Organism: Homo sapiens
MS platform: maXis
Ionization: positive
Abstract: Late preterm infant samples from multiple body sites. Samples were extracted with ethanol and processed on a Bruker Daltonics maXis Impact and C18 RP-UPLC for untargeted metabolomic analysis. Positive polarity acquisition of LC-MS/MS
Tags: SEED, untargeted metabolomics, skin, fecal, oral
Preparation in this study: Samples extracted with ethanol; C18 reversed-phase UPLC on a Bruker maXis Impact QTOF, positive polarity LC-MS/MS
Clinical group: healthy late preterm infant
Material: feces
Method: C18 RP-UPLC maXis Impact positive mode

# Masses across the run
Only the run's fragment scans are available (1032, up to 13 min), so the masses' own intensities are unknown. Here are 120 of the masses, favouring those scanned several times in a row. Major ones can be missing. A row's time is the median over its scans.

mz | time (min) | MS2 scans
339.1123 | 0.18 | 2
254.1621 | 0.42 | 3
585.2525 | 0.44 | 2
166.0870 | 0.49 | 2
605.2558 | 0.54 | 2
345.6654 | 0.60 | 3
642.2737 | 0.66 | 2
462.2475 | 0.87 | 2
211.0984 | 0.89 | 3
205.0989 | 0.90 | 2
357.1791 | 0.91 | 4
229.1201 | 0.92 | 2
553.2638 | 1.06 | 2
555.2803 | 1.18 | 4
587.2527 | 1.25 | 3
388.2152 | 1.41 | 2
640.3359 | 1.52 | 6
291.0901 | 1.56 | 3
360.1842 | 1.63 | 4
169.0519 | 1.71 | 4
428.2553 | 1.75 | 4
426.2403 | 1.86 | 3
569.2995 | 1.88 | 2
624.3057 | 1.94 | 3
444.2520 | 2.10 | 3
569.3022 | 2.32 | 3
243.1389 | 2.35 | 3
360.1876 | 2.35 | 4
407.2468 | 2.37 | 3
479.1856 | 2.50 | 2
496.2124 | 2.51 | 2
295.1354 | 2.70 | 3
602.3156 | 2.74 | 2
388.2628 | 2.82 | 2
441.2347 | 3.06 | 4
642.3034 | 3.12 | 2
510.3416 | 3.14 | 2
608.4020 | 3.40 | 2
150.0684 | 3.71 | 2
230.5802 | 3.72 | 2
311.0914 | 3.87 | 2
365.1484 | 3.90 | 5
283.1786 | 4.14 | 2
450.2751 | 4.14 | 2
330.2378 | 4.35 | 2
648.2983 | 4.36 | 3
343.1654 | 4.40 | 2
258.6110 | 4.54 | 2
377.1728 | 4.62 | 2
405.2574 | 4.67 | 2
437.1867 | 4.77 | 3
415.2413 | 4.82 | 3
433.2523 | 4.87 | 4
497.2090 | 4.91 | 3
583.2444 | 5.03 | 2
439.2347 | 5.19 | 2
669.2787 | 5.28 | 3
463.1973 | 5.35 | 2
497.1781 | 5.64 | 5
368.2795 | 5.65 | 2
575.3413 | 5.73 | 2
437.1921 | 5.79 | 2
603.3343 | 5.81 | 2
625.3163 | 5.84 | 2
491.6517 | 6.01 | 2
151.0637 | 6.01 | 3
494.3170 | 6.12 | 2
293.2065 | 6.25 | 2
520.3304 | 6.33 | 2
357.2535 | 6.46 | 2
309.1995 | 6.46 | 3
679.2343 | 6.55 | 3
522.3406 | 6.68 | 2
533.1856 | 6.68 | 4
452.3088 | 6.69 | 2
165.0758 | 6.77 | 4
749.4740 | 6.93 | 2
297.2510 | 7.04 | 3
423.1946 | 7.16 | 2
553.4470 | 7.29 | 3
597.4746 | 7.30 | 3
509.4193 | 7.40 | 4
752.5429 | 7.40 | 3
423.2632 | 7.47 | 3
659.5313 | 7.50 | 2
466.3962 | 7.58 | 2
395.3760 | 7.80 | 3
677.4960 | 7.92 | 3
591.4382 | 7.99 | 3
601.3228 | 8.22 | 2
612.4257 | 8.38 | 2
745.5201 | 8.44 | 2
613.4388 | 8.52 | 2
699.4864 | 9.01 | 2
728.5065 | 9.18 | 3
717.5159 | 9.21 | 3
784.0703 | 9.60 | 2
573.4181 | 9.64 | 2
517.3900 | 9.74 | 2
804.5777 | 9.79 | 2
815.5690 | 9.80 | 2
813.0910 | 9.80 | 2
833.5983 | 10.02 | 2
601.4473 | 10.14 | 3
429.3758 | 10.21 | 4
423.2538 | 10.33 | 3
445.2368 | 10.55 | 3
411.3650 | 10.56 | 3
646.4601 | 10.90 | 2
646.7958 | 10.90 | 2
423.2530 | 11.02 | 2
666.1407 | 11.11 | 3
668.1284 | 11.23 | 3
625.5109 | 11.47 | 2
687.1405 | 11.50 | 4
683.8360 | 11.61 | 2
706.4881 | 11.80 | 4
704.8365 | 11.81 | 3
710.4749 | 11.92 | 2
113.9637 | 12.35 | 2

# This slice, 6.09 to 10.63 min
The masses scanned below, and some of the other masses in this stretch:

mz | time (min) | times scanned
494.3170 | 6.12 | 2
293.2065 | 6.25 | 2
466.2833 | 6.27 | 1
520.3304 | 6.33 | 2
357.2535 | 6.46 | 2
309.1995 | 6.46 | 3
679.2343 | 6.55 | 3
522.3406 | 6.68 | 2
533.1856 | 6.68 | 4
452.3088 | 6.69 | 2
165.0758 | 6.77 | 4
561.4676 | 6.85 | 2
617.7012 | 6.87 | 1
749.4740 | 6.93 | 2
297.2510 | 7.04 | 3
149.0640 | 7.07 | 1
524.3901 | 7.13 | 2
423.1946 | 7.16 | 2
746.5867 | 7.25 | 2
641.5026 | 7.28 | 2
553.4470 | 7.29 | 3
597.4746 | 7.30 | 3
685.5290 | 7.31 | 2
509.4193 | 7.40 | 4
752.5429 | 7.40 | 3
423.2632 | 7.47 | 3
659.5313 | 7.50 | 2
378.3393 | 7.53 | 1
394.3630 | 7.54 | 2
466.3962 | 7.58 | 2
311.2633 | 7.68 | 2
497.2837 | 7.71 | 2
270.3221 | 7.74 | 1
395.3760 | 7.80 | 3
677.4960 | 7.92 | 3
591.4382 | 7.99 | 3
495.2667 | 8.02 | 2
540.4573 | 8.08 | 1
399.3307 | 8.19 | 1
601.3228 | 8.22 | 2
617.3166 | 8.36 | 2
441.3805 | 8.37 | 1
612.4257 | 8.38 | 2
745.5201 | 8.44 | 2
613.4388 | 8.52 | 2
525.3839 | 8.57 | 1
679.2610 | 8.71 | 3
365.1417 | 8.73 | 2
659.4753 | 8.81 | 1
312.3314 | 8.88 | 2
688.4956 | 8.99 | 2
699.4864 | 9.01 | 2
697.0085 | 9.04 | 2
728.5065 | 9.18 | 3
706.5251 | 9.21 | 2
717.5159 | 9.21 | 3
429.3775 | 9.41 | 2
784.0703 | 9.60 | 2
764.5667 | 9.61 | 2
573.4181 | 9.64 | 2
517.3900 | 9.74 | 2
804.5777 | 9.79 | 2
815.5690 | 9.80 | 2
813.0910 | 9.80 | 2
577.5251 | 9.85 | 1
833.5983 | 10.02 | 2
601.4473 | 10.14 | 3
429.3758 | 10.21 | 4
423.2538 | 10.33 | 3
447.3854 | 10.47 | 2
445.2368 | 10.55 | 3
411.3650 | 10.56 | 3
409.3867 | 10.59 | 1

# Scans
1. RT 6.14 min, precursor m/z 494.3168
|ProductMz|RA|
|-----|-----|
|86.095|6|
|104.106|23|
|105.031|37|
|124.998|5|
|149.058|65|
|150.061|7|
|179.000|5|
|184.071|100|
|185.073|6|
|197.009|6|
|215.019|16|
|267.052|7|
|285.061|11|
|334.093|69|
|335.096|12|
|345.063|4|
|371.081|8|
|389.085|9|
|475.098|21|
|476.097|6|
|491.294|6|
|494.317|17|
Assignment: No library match. No confident formula. By mass alone: 104.106 C5H14NO+, 86.095 C5H12N+.

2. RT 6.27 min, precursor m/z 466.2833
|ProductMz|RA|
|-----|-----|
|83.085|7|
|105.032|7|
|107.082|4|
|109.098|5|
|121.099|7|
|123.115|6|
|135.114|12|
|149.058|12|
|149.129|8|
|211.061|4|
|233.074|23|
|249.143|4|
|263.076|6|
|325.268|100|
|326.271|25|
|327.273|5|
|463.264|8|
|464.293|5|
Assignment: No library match. No confident formula. Precursor loses C2H8NO4P to 325.268. By mass alone: 83.085 C6H11+.

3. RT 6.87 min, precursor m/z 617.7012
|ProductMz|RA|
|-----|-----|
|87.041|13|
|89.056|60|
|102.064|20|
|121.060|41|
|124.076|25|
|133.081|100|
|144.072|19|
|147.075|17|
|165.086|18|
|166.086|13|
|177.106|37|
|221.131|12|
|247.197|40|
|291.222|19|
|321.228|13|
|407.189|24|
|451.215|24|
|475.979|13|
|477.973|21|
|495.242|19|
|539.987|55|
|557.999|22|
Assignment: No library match. No confident formula.

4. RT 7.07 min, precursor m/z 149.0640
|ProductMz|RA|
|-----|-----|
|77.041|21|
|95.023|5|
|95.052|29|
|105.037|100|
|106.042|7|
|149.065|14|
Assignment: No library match. Formula candidates: C6H13O2S+, score 0.15.

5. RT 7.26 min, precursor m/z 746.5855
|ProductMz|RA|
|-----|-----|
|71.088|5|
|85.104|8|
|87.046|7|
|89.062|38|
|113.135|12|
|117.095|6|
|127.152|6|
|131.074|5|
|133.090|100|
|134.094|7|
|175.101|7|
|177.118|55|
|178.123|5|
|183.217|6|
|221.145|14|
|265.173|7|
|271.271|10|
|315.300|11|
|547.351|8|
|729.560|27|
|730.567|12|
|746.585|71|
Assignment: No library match. No confident formula. Precursor loses NH3 to 729.560. By mass alone: 87.046 C4H7O2+.

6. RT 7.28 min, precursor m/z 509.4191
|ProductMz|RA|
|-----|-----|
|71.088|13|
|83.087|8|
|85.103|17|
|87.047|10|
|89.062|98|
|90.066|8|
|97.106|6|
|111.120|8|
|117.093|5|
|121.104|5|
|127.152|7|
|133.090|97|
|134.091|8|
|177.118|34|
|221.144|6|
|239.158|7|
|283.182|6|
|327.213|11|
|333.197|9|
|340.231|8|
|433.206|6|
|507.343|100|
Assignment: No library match. No confident formula. By mass alone: 85.103 C6H13+, 83.087 C6H11+.

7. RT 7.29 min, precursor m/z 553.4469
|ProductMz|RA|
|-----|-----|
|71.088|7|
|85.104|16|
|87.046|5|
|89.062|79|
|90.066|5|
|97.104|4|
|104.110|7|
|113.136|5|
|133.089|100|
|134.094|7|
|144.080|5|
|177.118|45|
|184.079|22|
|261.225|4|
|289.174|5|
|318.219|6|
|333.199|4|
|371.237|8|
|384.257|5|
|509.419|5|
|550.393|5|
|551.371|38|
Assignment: Best ion formula, uncertain: C28H61N2O8+. Another ion of the same compound would help confirm this. Much of the strong signal is not assigned to this ion.

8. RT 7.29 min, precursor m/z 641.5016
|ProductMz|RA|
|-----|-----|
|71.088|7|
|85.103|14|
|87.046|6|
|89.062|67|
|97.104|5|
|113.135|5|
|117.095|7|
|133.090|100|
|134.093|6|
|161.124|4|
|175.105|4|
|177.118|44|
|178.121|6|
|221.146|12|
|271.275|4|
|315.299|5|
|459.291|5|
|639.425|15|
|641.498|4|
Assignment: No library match. No confident formula. By mass alone: 87.046 C4H7O2+, 85.103 C6H13+.

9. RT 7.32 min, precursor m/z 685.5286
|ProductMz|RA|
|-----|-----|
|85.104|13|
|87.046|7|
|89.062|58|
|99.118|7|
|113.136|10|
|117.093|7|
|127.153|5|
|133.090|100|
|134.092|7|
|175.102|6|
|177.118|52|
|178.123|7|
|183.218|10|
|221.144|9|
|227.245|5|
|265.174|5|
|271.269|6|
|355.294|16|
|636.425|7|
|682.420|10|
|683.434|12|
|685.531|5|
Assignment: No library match. No confident formula. By mass alone: 117.093 C6H13O2+, 99.118 C7H15+.

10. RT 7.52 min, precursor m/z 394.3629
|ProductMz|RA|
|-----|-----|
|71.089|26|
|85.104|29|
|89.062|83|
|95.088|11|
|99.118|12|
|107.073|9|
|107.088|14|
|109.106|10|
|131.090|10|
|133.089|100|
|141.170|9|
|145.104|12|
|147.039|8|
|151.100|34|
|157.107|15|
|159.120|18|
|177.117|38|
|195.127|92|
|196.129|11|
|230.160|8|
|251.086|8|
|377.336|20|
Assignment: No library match. No confident formula. Precursor loses NH3 to 377.336. By mass alone: 99.118 C7H15+.

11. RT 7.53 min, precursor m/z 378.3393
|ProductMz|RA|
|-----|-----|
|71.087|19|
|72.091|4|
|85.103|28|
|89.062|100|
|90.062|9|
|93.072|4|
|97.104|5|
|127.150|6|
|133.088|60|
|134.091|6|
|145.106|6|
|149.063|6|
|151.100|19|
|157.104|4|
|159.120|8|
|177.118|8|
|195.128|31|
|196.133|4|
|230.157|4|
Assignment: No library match. No confident formula. By mass alone: 127.150 C9H19+, 85.103 C6H13+, 71.087 C5H11+.

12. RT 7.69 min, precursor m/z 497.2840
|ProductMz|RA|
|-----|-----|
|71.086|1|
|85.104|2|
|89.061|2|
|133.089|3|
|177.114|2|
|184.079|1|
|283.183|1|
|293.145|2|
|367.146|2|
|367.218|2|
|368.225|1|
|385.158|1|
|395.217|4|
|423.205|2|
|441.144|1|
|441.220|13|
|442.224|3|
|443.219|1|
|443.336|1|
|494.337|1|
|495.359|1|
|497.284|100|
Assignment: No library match. No confident formula. Precursor loses C4H8 to 441.220. By mass alone: 89.061 C4H9O2+, 71.086 C5H11+.

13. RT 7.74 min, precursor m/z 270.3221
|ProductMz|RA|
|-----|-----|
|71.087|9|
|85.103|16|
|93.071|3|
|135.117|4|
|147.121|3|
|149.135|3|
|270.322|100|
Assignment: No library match. No confident formula.

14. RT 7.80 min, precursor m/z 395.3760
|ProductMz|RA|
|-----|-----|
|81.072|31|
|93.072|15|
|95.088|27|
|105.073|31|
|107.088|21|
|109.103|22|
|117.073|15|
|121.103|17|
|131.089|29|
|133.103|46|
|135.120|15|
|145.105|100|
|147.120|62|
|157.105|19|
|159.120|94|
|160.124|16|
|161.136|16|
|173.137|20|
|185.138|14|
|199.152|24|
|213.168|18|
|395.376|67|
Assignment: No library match. No confident formula. By mass alone: 121.103 C9H13+, 109.103 C8H13+, 81.072 C6H9+.

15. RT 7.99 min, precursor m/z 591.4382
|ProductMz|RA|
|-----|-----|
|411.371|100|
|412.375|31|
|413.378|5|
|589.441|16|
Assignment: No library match. Formula candidates: C32H64O7P+, score 0.29. Precursor loses C6H12O6 to 411.371.

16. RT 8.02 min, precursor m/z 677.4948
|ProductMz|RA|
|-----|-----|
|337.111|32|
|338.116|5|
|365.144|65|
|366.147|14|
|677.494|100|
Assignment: Best ion formula, uncertain: C38H70NaO8+. Another ion of the same compound would help confirm this.

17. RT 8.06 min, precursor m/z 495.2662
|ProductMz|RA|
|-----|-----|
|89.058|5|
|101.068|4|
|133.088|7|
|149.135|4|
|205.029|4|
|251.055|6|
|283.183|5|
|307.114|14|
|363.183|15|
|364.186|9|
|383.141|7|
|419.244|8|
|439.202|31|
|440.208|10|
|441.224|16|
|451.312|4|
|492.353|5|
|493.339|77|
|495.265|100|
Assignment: Composition C30H40O4P+; not identified further. This scan alone may not settle the call.

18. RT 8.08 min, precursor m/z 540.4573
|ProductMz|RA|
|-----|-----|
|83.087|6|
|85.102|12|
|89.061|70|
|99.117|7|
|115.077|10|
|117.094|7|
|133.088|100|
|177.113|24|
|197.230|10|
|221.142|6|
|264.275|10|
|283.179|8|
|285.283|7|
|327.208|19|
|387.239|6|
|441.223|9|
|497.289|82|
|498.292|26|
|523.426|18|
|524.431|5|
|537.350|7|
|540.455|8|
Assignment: Best ion formula, uncertain: C32H62NO5+. This scan alone may not settle the call. Confidence 0.64.
Assigned peaks: m/z 115.077 C6H11O2+ | m/z 99.117 C7H15+ | m/z 85.102 C6H13+ | m/z 83.087 C6H11+

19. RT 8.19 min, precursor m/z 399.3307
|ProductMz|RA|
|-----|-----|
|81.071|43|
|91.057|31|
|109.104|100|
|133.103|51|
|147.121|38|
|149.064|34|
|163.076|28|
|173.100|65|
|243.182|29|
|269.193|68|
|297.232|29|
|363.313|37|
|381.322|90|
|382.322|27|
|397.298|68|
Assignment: Best ion formula, uncertain: C27H43O2+. This scan alone may not settle the call.

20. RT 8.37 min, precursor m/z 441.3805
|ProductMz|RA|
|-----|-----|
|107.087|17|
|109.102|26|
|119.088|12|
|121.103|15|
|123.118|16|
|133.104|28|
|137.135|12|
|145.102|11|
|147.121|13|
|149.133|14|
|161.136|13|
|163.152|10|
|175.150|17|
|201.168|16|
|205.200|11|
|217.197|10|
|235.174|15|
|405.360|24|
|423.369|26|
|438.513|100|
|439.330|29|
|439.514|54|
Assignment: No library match. No confident formula. Precursor loses H2O to 423.369, 2 H2O to 405.360. By mass alone: 123.118 C9H15+, 109.102 C8H13+, 107.087 C8H11+.

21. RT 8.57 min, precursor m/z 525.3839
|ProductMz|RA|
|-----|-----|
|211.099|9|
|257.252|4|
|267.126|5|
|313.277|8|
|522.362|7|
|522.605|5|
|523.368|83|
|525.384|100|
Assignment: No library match. Formula candidates: C27H57O7S+, score 0.14; C30H53O7+, score 0.08.

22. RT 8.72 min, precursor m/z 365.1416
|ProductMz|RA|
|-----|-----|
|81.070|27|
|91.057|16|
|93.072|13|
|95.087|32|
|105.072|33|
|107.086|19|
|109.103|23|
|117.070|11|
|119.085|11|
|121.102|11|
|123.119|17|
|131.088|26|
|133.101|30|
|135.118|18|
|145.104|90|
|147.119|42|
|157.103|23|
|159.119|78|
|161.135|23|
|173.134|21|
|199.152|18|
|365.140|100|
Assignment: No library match. Formula candidates: C19H25O5S+, score 0.17. By mass alone: 135.118 C10H15+, 123.119 C9H15+, 121.102 C9H13+, 109.103 C8H13+, 107.086 C8H11+, 95.087 C7H11+.

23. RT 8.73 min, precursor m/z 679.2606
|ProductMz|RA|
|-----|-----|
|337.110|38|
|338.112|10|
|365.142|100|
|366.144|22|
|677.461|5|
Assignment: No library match. Formula candidates: C33H43O15+, score 0.32.

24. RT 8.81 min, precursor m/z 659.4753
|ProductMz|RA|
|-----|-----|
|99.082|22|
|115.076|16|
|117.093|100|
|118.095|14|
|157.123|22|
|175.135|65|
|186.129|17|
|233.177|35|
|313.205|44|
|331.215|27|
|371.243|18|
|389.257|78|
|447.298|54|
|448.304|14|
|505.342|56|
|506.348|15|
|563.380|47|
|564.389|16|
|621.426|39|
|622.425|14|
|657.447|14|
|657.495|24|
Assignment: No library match. No confident formula.

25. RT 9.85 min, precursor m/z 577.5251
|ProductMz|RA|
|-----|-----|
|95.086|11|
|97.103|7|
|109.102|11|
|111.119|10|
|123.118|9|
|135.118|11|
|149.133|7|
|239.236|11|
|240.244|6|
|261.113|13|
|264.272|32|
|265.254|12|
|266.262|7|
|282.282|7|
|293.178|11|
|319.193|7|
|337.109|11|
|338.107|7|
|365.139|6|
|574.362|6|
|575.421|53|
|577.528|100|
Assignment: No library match. No confident formula. By mass alone: 149.133 C11H17+, 135.118 C10H15+, 123.118 C9H15+, 111.119 C8H15+, 109.102 C8H13+.

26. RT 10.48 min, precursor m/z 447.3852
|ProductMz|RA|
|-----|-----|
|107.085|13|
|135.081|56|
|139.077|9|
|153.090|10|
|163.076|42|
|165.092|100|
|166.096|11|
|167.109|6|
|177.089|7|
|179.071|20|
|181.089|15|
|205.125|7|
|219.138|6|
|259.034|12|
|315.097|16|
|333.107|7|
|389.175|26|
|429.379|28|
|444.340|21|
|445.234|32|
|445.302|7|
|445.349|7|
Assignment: Best ion formula, uncertain: C29H51O3+. Another ion of the same compound would help confirm this. Confidence 0.60.
Assigned peaks: m/z 219.138 C14H19O2+ | m/z 205.125 C13H17O2+ | m/z 179.071 C10H11O3+ | m/z 167.109 C10H15O2+ | m/z 165.092 C10H13O2+ | m/z 163.076 C10H11O2+ | m/z 153.090 C9H13O2+ | m/z 139.077 C8H11O2+ | m/z 135.081 C9H11O+ | m/z 107.085 C8H11+

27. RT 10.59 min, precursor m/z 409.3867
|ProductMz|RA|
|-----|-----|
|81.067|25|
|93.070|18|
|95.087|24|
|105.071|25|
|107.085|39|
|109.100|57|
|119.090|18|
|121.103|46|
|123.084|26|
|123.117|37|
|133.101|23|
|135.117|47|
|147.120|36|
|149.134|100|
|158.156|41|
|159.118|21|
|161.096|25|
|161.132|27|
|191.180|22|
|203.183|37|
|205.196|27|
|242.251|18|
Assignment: Composition C30H49+; not identified further. This scan alone may not settle the call. Confidence 0.93.
Assigned peaks: m/z 205.196 C15H25+ | m/z 191.180 C14H23+ | m/z 161.132 C12H17+ | m/z 159.118 C12H15+ | m/z 149.134 C11H17+ | m/z 135.117 C10H15+ | m/z 133.101 C10H13+ | m/z 123.117 C9H15+ | m/z 121.103 C9H13+ | m/z 109.100 C8H13+ | m/z 107.085 C8H11+ | m/z 105.071 C8H9+ | m/z 95.087 C7H11+ | m/z 93.070 C7H9+

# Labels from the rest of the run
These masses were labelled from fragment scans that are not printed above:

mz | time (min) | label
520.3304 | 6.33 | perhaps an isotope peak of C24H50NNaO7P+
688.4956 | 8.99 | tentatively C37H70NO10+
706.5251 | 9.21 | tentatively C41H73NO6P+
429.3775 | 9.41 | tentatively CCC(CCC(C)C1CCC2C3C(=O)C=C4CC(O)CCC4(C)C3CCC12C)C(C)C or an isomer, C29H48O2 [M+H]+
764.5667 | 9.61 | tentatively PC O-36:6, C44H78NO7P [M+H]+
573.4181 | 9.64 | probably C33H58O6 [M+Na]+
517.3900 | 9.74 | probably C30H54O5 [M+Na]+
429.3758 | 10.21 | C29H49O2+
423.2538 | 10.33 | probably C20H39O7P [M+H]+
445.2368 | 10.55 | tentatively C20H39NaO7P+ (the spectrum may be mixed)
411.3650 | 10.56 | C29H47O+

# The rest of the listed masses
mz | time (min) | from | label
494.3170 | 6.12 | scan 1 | no label
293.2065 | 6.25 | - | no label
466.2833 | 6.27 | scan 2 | no label
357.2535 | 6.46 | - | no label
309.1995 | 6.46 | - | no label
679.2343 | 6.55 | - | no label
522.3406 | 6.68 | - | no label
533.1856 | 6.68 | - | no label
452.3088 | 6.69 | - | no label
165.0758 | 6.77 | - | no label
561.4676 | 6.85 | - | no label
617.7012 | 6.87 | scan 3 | no label
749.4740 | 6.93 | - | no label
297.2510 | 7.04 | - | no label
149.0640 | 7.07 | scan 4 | no label
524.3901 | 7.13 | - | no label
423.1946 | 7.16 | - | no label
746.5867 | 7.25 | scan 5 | no label
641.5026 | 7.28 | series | likely a PEG-type polymer or detergent, one of a series 44.026 Da apart in neutral mass
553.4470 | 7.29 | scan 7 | tentatively C28H61N2O8+ (the spectrum may be mixed)
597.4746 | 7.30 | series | likely a PEG-type polymer or detergent, one of a series 44.026 Da apart in neutral mass
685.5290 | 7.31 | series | likely a PEG-type polymer or detergent, one of a series 44.026 Da apart in neutral mass
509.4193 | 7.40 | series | likely a PEG-type polymer or detergent, one of a series 44.026 Da apart in neutral mass
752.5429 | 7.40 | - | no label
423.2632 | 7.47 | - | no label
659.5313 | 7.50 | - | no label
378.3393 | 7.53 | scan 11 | no label
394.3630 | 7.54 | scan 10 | no label
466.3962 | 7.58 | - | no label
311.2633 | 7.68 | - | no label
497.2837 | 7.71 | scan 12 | no label
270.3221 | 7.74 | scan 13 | no label
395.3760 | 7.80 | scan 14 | no label
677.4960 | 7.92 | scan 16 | tentatively C38H70NaO8+
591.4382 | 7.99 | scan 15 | no label
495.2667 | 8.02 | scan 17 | probably C30H40O4P+
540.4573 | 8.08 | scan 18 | tentatively C32H62NO5+
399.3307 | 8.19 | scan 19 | tentatively C27H43O2+
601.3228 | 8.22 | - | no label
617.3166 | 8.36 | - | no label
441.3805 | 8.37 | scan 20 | no label
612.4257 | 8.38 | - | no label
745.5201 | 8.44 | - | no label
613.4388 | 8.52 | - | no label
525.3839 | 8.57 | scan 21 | no label
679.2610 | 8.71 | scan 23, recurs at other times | no label (perhaps background, or a peak's tail)
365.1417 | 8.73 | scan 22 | no label
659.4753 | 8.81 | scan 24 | no label
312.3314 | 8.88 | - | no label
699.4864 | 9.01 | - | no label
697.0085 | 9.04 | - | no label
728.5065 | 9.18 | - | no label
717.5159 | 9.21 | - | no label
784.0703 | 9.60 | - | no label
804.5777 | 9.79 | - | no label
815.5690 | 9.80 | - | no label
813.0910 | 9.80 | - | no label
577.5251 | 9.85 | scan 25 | no label
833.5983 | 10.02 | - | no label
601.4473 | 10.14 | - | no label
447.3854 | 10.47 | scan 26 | tentatively C29H51O3+
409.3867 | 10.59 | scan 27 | probably C30H49+